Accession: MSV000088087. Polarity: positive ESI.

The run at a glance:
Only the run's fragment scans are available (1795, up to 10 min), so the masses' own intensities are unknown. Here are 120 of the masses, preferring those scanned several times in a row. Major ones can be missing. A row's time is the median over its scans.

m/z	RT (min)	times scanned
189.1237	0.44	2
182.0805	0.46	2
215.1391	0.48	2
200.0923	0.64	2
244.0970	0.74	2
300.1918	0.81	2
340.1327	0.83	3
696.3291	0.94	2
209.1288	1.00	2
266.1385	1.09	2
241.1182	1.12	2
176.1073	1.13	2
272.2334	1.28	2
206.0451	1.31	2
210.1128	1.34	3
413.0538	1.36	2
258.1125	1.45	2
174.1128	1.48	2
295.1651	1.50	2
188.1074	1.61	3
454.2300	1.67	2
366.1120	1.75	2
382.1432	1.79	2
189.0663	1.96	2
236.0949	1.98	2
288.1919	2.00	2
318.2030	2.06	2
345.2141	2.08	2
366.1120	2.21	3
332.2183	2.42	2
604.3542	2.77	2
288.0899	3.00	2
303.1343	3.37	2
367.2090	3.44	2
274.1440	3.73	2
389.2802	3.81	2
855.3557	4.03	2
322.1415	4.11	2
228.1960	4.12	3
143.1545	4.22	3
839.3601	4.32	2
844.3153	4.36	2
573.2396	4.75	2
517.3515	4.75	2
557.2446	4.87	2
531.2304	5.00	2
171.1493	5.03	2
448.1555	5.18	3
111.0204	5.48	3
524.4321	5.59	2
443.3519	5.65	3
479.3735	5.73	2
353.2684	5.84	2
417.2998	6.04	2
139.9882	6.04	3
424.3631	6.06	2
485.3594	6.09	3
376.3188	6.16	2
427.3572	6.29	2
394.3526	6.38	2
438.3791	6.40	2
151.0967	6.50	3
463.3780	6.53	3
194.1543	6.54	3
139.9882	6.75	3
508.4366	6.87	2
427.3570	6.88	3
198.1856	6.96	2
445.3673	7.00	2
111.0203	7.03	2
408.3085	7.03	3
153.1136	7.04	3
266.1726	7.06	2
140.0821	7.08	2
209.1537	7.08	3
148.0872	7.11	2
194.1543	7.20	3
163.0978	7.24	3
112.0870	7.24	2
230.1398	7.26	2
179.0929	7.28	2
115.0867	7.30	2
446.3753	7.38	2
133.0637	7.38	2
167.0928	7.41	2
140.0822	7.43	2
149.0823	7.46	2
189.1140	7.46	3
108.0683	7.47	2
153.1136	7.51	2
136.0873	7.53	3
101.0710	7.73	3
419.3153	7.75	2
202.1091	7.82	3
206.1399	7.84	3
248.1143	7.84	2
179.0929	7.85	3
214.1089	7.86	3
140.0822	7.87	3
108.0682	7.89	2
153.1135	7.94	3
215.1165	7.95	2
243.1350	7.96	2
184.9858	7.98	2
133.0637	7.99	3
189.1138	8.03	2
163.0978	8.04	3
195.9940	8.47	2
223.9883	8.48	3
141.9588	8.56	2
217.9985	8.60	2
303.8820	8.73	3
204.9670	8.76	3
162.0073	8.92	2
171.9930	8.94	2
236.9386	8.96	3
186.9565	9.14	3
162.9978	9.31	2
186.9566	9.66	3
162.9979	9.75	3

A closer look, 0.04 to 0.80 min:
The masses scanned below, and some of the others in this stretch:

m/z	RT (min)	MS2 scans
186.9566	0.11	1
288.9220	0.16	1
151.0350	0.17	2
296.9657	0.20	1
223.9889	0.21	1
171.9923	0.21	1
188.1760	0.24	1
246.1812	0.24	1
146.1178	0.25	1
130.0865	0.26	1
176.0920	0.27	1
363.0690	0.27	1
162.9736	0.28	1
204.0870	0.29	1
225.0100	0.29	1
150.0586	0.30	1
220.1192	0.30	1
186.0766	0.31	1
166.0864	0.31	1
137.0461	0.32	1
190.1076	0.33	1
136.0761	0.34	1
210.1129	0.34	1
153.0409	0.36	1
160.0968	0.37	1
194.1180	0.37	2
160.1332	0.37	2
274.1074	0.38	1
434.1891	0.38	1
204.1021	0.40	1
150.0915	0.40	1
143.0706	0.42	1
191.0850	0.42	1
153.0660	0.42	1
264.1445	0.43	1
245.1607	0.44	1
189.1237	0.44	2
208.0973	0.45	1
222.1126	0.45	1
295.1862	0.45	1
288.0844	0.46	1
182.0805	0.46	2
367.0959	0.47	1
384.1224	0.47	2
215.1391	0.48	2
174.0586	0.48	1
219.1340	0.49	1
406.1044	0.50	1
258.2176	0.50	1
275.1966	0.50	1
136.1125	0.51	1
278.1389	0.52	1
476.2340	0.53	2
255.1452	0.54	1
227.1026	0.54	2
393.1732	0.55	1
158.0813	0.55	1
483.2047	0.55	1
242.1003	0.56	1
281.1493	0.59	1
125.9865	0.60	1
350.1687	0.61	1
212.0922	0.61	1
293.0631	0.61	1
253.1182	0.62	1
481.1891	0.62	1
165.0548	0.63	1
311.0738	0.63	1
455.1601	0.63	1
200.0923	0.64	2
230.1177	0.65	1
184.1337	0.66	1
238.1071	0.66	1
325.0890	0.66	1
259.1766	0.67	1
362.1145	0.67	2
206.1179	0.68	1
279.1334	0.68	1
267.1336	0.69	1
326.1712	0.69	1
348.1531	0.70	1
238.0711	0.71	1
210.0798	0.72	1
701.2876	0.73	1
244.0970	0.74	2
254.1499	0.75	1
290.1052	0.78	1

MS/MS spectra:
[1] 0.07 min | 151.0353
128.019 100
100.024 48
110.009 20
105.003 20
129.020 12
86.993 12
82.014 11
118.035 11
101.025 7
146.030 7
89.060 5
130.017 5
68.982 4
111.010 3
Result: Probably not a sample metabolite as such: magnesium adduct ion, MgC5H7N2O2+. Confidence 0.79.

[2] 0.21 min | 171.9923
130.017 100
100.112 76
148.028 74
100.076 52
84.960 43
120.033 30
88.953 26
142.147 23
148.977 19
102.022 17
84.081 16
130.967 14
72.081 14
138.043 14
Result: No confident match or formula.

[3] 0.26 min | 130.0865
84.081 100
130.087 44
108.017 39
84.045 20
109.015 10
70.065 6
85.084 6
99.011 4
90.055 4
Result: Ion C6H12NO2+, likely [M+H]+ of C6H11NO2; structure open. Confidence 0.94.
Ranked candidates for C6H11NO2 [M+H]+: 33% Pipecolic acid, O=C(O)C1CCCCN1; 67% something else
Annotated peaks: 130.087 = precursor; 84.081 = C5H10N+ (CH2O2 lost); 84.045 = C4H6NO+ (C2H6O lost); 70.065 = C4H8N+ (C2H4O2 lost)

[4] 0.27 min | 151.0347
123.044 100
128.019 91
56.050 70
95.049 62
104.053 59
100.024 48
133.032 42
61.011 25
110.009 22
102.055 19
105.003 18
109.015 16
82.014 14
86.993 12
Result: Small ions: 95.049 C6H7O+.

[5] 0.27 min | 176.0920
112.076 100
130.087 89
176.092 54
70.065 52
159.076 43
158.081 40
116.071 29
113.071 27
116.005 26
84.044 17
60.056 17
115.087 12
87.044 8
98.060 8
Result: Ion C7H14NO4+, likely [M+H]+ of C7H13NO4; structure open. Confidence 0.97.
Ranked candidates for C7H13NO4 [M+H]+: 10% 2-aminoheptanedioic acid, NC(CCCCC(=O)O)C(=O)O; 3% 2-(ethylamino)pentanedioic acid, CCNC(CCC(=O)O)C(=O)O; 87% something else
Annotated peaks: 176.092 = precursor; 158.081 = C7H12NO3+ (H2O lost); 130.087 = C6H12NO2+ (CH2O2 lost); 116.071 = C5H10NO2+ (C2H4O2 lost); 112.076 = C6H10NO+ (CH2O2 + H2O lost); 98.060 = C5H8NO+ (C2H6O3 lost); 87.044 = C4H7O2+ (C3H7NO2 lost); 84.044 = C4H6NO+ (C3H8O3 lost); 70.065 = C4H8N+

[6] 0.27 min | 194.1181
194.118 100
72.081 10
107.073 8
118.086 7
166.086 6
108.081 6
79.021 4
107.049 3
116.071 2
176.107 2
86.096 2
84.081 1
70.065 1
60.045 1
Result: Tentative composition C11H16NO2+. Confidence 0.74.
Annotated peaks: 194.118 = precursor; 176.107 = C11H14NO+ (H2O lost); 166.086 = C9H12NO2+ (C2H4 lost); 118.086 = C5H12NO2+ (C6H4 lost); 116.071 = C5H10NO2+ (C6H6 lost); 108.081 = C7H10N+ (C4H6O2 lost); 107.073 = C7H9N+•; 107.049 = C7H7O+ (C4H9NO lost); 86.096 = C5H12N+; 84.081 = C5H10N+; 72.081 = C4H10N+; 70.065 = C4H8N+; 60.045 = C2H6NO+

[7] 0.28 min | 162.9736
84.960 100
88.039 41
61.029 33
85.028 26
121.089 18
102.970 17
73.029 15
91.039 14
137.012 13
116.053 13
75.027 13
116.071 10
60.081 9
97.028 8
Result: Unassigned.

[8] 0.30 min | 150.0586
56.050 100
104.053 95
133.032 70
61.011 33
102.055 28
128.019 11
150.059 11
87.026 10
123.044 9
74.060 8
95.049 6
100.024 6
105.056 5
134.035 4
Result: Putatively Methionine (C5H11NO2S, [M+H]+): CSCCC(N)C(=O)O.
Annotated peaks: 150.059 = precursor; 133.032 = C5H9O2S+ (NH3 lost); 104.053 = C4H10NS+ (CH2O2 lost); 102.055 = C4H8NO2+ (CH4S lost); 87.026 = C4H7S+ (CH5NO2 lost); 74.060 = C3H8NO+ (C2H4OS lost); 61.011 = C2H5S+ (C3H7NO2 lost); 56.050 = C3H6N+ (C2H6O2S lost)

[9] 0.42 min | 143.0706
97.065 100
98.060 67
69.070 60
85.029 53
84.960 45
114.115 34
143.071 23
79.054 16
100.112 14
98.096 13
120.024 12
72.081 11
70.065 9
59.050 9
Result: The ion is C7H11O3+. Confidence 0.99.
Ranked candidates for C7H10O3 [M+H]+: 11% 5-(2-oxopropyl)oxolan-2-one, CC(=O)CC1CCC(=O)O1; 89% something else
Annotated peaks: 143.071 = precursor; 97.065 = C6H9O+ (CH2O2 lost); 85.029 = C4H5O2+ (C3H6O lost); 79.054 = C6H7+ (CH2O2 + H2O lost); 69.070 = C5H9+ (C2H2O3 lost); 59.050 = C3H7O+ (C4H4O2 lost)

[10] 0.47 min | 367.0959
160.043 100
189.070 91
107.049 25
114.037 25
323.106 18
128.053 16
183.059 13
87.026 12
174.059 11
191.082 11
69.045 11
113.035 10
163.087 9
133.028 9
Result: Ion C16H19N2O6S+, likely [M+H]+ of C16H18N2O6S; structure open. Confidence 0.93.
Annotated peaks: 323.106 = C15H19N2O4S+ (CO2 lost); 191.082 = C10H11N2O2+; 183.059 = C8H11N2OS+; 174.059 = C7H12NO2S+; 163.087 = C9H11N2O+; 160.043 = C6H10NO2S+; 133.028 = C8H5O2+; 128.053 = C6H10NS+; 114.037 = C5H8NS+; 113.035 = C4H5N2O2+; 107.049 = C7H7O+; 87.026 = C4H7S+; 69.045 = C3H5N2+

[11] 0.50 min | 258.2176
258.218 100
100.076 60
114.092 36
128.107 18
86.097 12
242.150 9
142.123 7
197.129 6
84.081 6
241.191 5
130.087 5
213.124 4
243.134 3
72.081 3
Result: Ion C13H28N3O2+, likely [M+H]+ of C13H27N3O2; structure open. Confidence 0.80.
Annotated peaks: 258.218 = precursor; 241.191 = C13H25N2O2+ (NH3 lost); 142.123 = C8H16NO+; 130.087 = C6H12NO2+; 128.107 = C7H14NO+; 114.092 = C6H12NO+; 100.076 = C5H10NO+; 86.097 = C5H12N+; 84.081 = C5H10N+; 72.081 = C4H10N+

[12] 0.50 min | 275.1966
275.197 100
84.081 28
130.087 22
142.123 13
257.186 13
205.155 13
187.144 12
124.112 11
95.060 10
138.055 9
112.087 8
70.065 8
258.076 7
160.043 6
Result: Ion C13H27N2O4+, likely [M+H]+ of C13H26N2O4; structure open. Confidence 0.93.
Ranked candidates for C13H26N2O4 [M+H]+: 13% CCCC(=O)NC(CCCCNCC(C)O)C(=O)O (in silico); 87% something else
Annotated peaks: 275.197 = precursor; 257.186 = C13H25N2O3+ (H2O lost); 205.155 = C9H21N2O3+ (C4H6O lost); 187.144 = C9H19N2O2+ (C4H8O2 lost); 142.123 = C8H16NO+; 138.055 = C7H8NO2+; 130.087 = C6H12NO2+; 124.112 = C8H14N+; 95.060 = C5H7N2+; 84.081 = C5H10N+; 70.065 = C4H8N+

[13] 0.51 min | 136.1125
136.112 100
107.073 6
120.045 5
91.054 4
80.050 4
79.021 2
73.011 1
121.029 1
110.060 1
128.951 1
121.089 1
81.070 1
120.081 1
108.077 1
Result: The ion is C9H14N+. Confidence 0.97.
Annotated peaks: 136.112 = precursor; 121.089 = C8H11N+•; 120.081 = C8H10N+ (CH4 lost); 107.073 = C7H9N+•; 91.054 = C7H7+ (C2H7N lost); 81.070 = C6H9+ (C3H5N lost); 80.050 = C5H6N+ (C4H8 lost)

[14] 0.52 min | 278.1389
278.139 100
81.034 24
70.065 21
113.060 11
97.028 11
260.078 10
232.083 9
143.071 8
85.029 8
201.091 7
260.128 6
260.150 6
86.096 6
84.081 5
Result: Ion C15H20NO4+, likely [M+H]+ of C15H19NO4; structure open. Confidence 0.79.
Annotated peaks: 278.139 = precursor; 260.128 = C15H18NO3+ (H2O lost); 201.091 = C13H13O2+ (C2H7NO2 lost); 143.071 = C7H11O3+; 113.060 = C6H9O2+; 97.028 = C5H5O2+; 86.096 = C5H12N+; 85.029 = C4H5O2+; 84.081 = C5H10N+; 81.034 = C5H5O+; 70.065 = C4H8N+

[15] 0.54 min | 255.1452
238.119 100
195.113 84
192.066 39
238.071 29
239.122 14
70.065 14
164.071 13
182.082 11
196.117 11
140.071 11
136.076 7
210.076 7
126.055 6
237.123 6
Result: The ion is C11H19N4O3+. Confidence 0.96.
Annotated peaks: 238.119 = C11H16N3O3+ (NH3 lost); 195.113 = C10H15N2O2+ (CH4N2O lost); 182.082 = C9H12NO3+ (C2H7N3 lost); 164.071 = C9H10NO2+ (C2H9N3O lost); 140.071 = C7H10NO2+; 136.076 = C8H10NO+; 126.055 = C6H8NO2+; 70.065 = C4H8N+

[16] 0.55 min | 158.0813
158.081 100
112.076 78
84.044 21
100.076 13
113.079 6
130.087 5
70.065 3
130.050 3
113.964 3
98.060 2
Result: The ion is C7H12NO3+. Confidence 1.00.
Annotated peaks: 158.081 = precursor; 130.087 = C6H12NO2+ (CO lost); 112.076 = C6H10NO+ (CH2O2 lost); 100.076 = C5H10NO+ (C2H2O2 lost); 84.044 = C4H6NO+ (C3H6O2 lost); 70.065 = C4H8N+ (C3H4O3 lost)

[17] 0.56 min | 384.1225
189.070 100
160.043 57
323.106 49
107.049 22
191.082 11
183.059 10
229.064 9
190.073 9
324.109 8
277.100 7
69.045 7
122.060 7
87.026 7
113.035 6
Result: Appears at about the same time as scan 10, and together they fit one molecule, C16H18N2O6S, as [M+H]+ there and [M+NH4]+ here. Without that clue: [M+H]+ of C16H21N3O6S; a weak lead is amoxicilloic acid, CC1(C)SC(C(NC(=O)C(N)c2ccc(O)cc2)C(=O)O)NC1C(=O)O or something close to it. Confidence 0.57.
Annotated peaks: 323.106 = C15H19N2O4S+ (CH3NO2 lost); 277.100 = C14H17N2O2S+; 229.064 = C9H13N2O3S+; 191.082 = C10H11N2O2+; 183.059 = C8H11N2OS+; 160.043 = C6H10NO2S+; 122.060 = C7H8NO+; 113.035 = C4H5N2O2+; 107.049 = C7H7O+; 87.026 = C4H7S+; 69.045 = C3H5N2+

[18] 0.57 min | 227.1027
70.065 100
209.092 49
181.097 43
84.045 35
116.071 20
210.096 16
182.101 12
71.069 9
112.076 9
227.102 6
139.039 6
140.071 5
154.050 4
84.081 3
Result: Likely Cyclo(Pro-Glu), O=C(O)CCC1NC(=O)C2CCCN2C1=O or a close isomer (C10H14N2O4, [M+H]+). Confidence 0.72.
Annotated peaks: 227.102 = precursor; 209.092 = C10H13N2O3+ (H2O lost); 181.097 = C9H13N2O2+ (CH2O2 lost); 140.071 = C7H10NO2+ (C3H5NO2 lost); 139.039 = C7H7O3+ (C3H8N2O lost); 116.071 = C5H10NO2+; 112.076 = C6H10NO+; 84.045 = C4H6NO+; 70.065 = C4H8N+

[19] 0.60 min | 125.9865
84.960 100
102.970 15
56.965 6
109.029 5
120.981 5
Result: Probably not a sample metabolite as such: calcium adduct ion, CaC3H4NO2+. Confidence 0.65.

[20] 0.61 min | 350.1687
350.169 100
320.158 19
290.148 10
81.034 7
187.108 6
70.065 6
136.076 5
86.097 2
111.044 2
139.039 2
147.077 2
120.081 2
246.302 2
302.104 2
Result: The ion is C15H25N3NaO5+. Confidence 0.93.
Annotated peaks: 350.169 = precursor; 320.158 = C14H23N3NaO4+ (CH2O lost); 290.148 = C13H21N3NaO3+ (C2H4O2 lost); 187.108 = C8H15N2O3+; 147.077 = C5H11N2O3+; 139.039 = C7H7O3+; 136.076 = C8H10NO+; 120.081 = C8H10N+; 111.044 = C6H7O2+; 86.097 = C5H12N+; 81.034 = C5H5O+; 70.065 = C4H8N+

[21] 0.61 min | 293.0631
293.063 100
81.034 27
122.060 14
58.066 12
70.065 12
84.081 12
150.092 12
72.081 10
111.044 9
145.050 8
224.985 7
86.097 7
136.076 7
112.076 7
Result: Small ions: 145.050 C6H9O4+, 122.060 C7H8NO+, 112.076 C6H10NO+, 111.044 C6H7O2+, 86.097 C5H12N+, 84.081 C5H10N+, 81.034 C5H5O+, 72.081 C4H10N+, 70.065 C4H8N+, 58.066 C3H8N+.

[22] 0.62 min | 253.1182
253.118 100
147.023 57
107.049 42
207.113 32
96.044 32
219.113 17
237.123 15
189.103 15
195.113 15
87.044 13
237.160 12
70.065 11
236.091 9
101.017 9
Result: Ion C12H17N2O4+, likely [M+H]+ of C12H16N2O4; structure open. Confidence 0.80.
Annotated peaks: 253.118 = precursor; 236.091 = C12H14NO4+ (NH3 lost); 207.113 = C11H15N2O2+ (CH2O2 lost); 195.113 = C10H15N2O2+ (C2H2O2 lost); 189.103 = C11H13N2O+ (CH2O2 + H2O lost); 107.049 = C7H7O+; 96.044 = C5H6NO+; 87.044 = C4H7O2+; 70.065 = C4H8N+

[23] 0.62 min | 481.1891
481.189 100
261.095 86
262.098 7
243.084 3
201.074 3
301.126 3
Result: Ion C18H34NaO13+, likely [M+Na]+ of C18H34O13; structure open. Confidence 0.93.
Annotated peaks: 481.189 = precursor; 261.095 = C9H18NaO7+

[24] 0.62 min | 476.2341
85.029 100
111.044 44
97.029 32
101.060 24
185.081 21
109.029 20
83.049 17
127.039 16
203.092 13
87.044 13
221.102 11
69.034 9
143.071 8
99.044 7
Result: Ion C18H38NO13+, likely [M+NH4]+ of C18H34O13; structure open. This scan alone may not settle the call. Confidence 0.76.
Annotated peaks: 221.102 = C9H17O6+; 203.092 = C9H15O5+; 185.081 = C9H13O4+; 143.071 = C7H11O3+; 127.039 = C6H7O3+; 111.044 = C6H7O2+; 109.029 = C6H5O2+; 101.060 = C5H9O2+; 99.044 = C5H7O2+; 97.029 = C5H5O2+; 87.044 = C4H7O2+; 85.029 = C4H5O2+; 83.049 = C5H7O+; 69.034 = C4H5O+

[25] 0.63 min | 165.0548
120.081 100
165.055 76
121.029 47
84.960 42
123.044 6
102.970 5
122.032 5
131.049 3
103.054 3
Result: Small ions: 123.044 C7H7O2+.

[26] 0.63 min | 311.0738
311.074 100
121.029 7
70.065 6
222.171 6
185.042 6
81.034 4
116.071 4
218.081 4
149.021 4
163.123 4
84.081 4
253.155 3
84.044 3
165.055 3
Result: Mass differences fit C6H10O5 to 149.021. Small ions: 116.071 C5H10NO2+, 84.081 C5H10N+, 84.044 C4H6NO+, 81.034 C5H5O+, 70.065 C4H8N+.

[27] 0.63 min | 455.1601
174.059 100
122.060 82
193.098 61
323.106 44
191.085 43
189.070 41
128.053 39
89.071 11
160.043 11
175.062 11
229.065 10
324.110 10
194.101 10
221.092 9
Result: Ion C19H27N4O7S+, likely [M+H]+ of C19H26N4O7S; structure open. Confidence 0.79.
Ranked candidates for C19H26N4O7S [M+H]+: 10% CC(N)C(=O)NC(C(=O)NC(C(=O)O)C1NC(C(=O)O)C(C)(C)S1)c1ccc(O)cc1 (in silico); 90% something else
Annotated peaks: 323.106 = C15H19N2O4S+; 221.092 = C11H13N2O3+; 193.098 = C10H13N2O2+; 174.059 = C7H12NO2S+; 160.043 = C6H10NO2S+; 128.053 = C6H10NS+; 122.060 = C7H8NO+; 89.071 = C3H9N2O+

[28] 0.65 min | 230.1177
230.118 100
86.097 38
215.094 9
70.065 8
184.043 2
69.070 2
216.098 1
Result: Ion C14H16NO2+, likely [M+H]+ of C14H15NO2; structure open.

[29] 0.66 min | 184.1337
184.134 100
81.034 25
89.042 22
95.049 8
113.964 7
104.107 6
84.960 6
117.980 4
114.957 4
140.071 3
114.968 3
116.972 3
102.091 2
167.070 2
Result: Tentative composition C10H18NO2+. Possibly formed in the source.

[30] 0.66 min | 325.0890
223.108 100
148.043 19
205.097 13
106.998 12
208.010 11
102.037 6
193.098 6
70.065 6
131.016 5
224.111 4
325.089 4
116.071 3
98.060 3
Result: Small ions: 70.065 C4H8N+. Tentative formulas, best first: C11H21N2O5S2+, score 0.15.

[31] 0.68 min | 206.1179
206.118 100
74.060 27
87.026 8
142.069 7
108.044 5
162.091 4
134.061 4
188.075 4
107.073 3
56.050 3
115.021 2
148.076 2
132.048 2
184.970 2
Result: Tentative composition C12H16NO2+. Confidence 0.53.
Annotated peaks: 206.118 = precursor; 162.091 = C10H12NO+ (C2H4O lost); 148.076 = C9H10NO+ (C3H6O lost); 134.061 = C8H8NO+ (C4H8O lost); 108.044 = C6H6NO+ (C6H10O lost); 107.073 = C7H9N+•; 74.060 = C3H8NO+; 56.050 = C3H6N+

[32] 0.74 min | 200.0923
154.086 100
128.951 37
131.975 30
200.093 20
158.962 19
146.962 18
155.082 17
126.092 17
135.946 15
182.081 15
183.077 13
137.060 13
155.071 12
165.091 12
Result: The ion is C9H14NO4+. This scan alone may not settle the call.

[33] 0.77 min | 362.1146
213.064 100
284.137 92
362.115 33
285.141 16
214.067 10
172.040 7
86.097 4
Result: [M+Na]+ of C15H21N3O4S; best candidate, uncertain: CC1(C)SC(CNC(=O)C(N)c2ccc(O)cc2)NC1C(=O)O. Confidence 0.55.
Ranked candidates for C15H21N3O4S [M+Na]+: 55% CC1(C)SC(CNC(=O)C(N)c2ccc(O)cc2)NC1C(=O)O; 45% something else
Annotated peaks: 362.115 = precursor; 284.137 = C14H19N3NaO2+ (CH2O2S lost); 213.064 = C10H10N2NaO2+

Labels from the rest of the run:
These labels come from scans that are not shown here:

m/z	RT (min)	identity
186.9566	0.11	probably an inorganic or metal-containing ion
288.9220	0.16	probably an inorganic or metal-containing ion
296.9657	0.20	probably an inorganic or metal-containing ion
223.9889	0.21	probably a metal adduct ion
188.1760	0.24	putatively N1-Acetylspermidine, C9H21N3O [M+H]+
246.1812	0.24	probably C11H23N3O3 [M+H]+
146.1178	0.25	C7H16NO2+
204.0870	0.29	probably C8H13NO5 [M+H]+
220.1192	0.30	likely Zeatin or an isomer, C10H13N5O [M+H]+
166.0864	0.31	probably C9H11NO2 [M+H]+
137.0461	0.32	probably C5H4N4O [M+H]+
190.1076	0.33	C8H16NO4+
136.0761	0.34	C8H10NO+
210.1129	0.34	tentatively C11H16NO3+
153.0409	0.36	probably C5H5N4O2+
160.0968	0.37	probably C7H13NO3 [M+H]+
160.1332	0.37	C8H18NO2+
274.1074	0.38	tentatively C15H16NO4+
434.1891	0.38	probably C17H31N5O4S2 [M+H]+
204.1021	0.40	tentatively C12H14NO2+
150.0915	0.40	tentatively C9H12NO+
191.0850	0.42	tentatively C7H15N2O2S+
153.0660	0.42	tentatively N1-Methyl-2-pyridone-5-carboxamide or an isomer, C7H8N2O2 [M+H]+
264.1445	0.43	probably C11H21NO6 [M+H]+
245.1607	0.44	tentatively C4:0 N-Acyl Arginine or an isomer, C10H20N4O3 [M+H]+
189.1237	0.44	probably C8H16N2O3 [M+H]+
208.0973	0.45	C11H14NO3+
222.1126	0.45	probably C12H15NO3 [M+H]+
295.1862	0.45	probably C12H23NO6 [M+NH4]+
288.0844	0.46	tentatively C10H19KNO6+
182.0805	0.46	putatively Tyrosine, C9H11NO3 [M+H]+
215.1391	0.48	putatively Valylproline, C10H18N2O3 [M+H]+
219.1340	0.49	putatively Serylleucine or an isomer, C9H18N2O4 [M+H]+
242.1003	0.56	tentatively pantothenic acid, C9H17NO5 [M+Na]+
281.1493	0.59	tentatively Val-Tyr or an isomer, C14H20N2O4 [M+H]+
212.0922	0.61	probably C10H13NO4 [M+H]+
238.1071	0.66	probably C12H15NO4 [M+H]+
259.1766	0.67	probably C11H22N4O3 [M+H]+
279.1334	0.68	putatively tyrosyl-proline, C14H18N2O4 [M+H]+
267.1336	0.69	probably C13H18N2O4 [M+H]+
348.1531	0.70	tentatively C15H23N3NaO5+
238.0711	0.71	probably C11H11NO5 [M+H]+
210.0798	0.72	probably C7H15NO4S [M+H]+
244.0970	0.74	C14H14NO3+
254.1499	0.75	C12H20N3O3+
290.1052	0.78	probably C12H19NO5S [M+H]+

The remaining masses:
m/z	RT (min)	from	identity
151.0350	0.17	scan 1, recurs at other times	probably a magnesium adduct ion (perhaps background, or a peak's tail)
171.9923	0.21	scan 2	unlabelled
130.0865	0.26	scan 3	probably C6H11NO2 [M+H]+
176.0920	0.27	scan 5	probably C7H13NO4 [M+H]+
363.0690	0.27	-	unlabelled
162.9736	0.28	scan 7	unlabelled
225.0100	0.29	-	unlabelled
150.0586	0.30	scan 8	putatively Methionine, C5H11NO2S [M+H]+
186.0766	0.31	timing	probably [M+H-H2O]+ of the molecule that gives 204.0870 (C8H13NO5)
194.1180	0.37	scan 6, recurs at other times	tentatively C11H16NO2+ (perhaps background, or a peak's tail)
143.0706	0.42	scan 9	C7H11O3+
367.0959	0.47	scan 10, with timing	probably [M+H-NH3]+ of the molecule that gives 384.1224 (tentatively amoxicilloic acid or an isomer)
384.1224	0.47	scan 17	tentatively amoxicilloic acid or an isomer, C16H21N3O6S [M+H]+
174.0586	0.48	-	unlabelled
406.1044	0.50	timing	probably [M+Na]+ of the molecule that gives 384.1224 (tentatively amoxicilloic acid or an isomer)
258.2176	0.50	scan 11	probably C13H27N3O2 [M+H]+
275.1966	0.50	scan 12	probably C13H26N2O4 [M+H]+
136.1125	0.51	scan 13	C9H14N+
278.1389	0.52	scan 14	probably C15H19NO4 [M+H]+
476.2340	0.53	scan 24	probably C18H34O13 [M+NH4]+
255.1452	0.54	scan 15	C11H19N4O3+
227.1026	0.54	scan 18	likely Cyclo(Pro-Glu) or an isomer, C10H14N2O4 [M+H]+
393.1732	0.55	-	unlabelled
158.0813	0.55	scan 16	C7H12NO3+
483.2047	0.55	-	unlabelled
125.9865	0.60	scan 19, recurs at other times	probably a calcium adduct ion (perhaps background, or a peak's tail)
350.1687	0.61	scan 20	C15H25N3NaO5+
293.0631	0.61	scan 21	unlabelled
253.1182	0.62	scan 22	probably C12H16N2O4 [M+H]+
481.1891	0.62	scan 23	probably C18H34O13 [M+Na]+
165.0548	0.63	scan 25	unlabelled
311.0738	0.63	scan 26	unlabelled
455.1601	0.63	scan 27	probably C19H26N4O7S [M+H]+
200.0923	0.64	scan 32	probably C9H14NO4+
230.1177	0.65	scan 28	probably C14H15NO2 [M+H]+
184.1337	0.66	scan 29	tentatively C10H18NO2+
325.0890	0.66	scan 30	unlabelled
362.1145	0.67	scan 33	tentatively CC1(C)SC(CNC(=O)C(N)c2ccc(O)cc2)NC1C(=O)O, C15H21N3O4S [M+Na]+
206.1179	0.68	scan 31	tentatively C12H16NO2+
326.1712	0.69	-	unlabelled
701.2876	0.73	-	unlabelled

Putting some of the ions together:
- At 0.29 min, 2 masses probably come from one molecule, C8H13NO5: 204.0870 [M+H]+ and 186.0766 [M+H-H2O]+.
- At 0.47 min, 3 masses probably come from one molecule, tentatively amoxicilloic acid or an isomer (C16H21N3O6S): 384.1224 [M+H]+, 406.1044 [M+Na]+ and 367.0959 [M+H-NH3]+.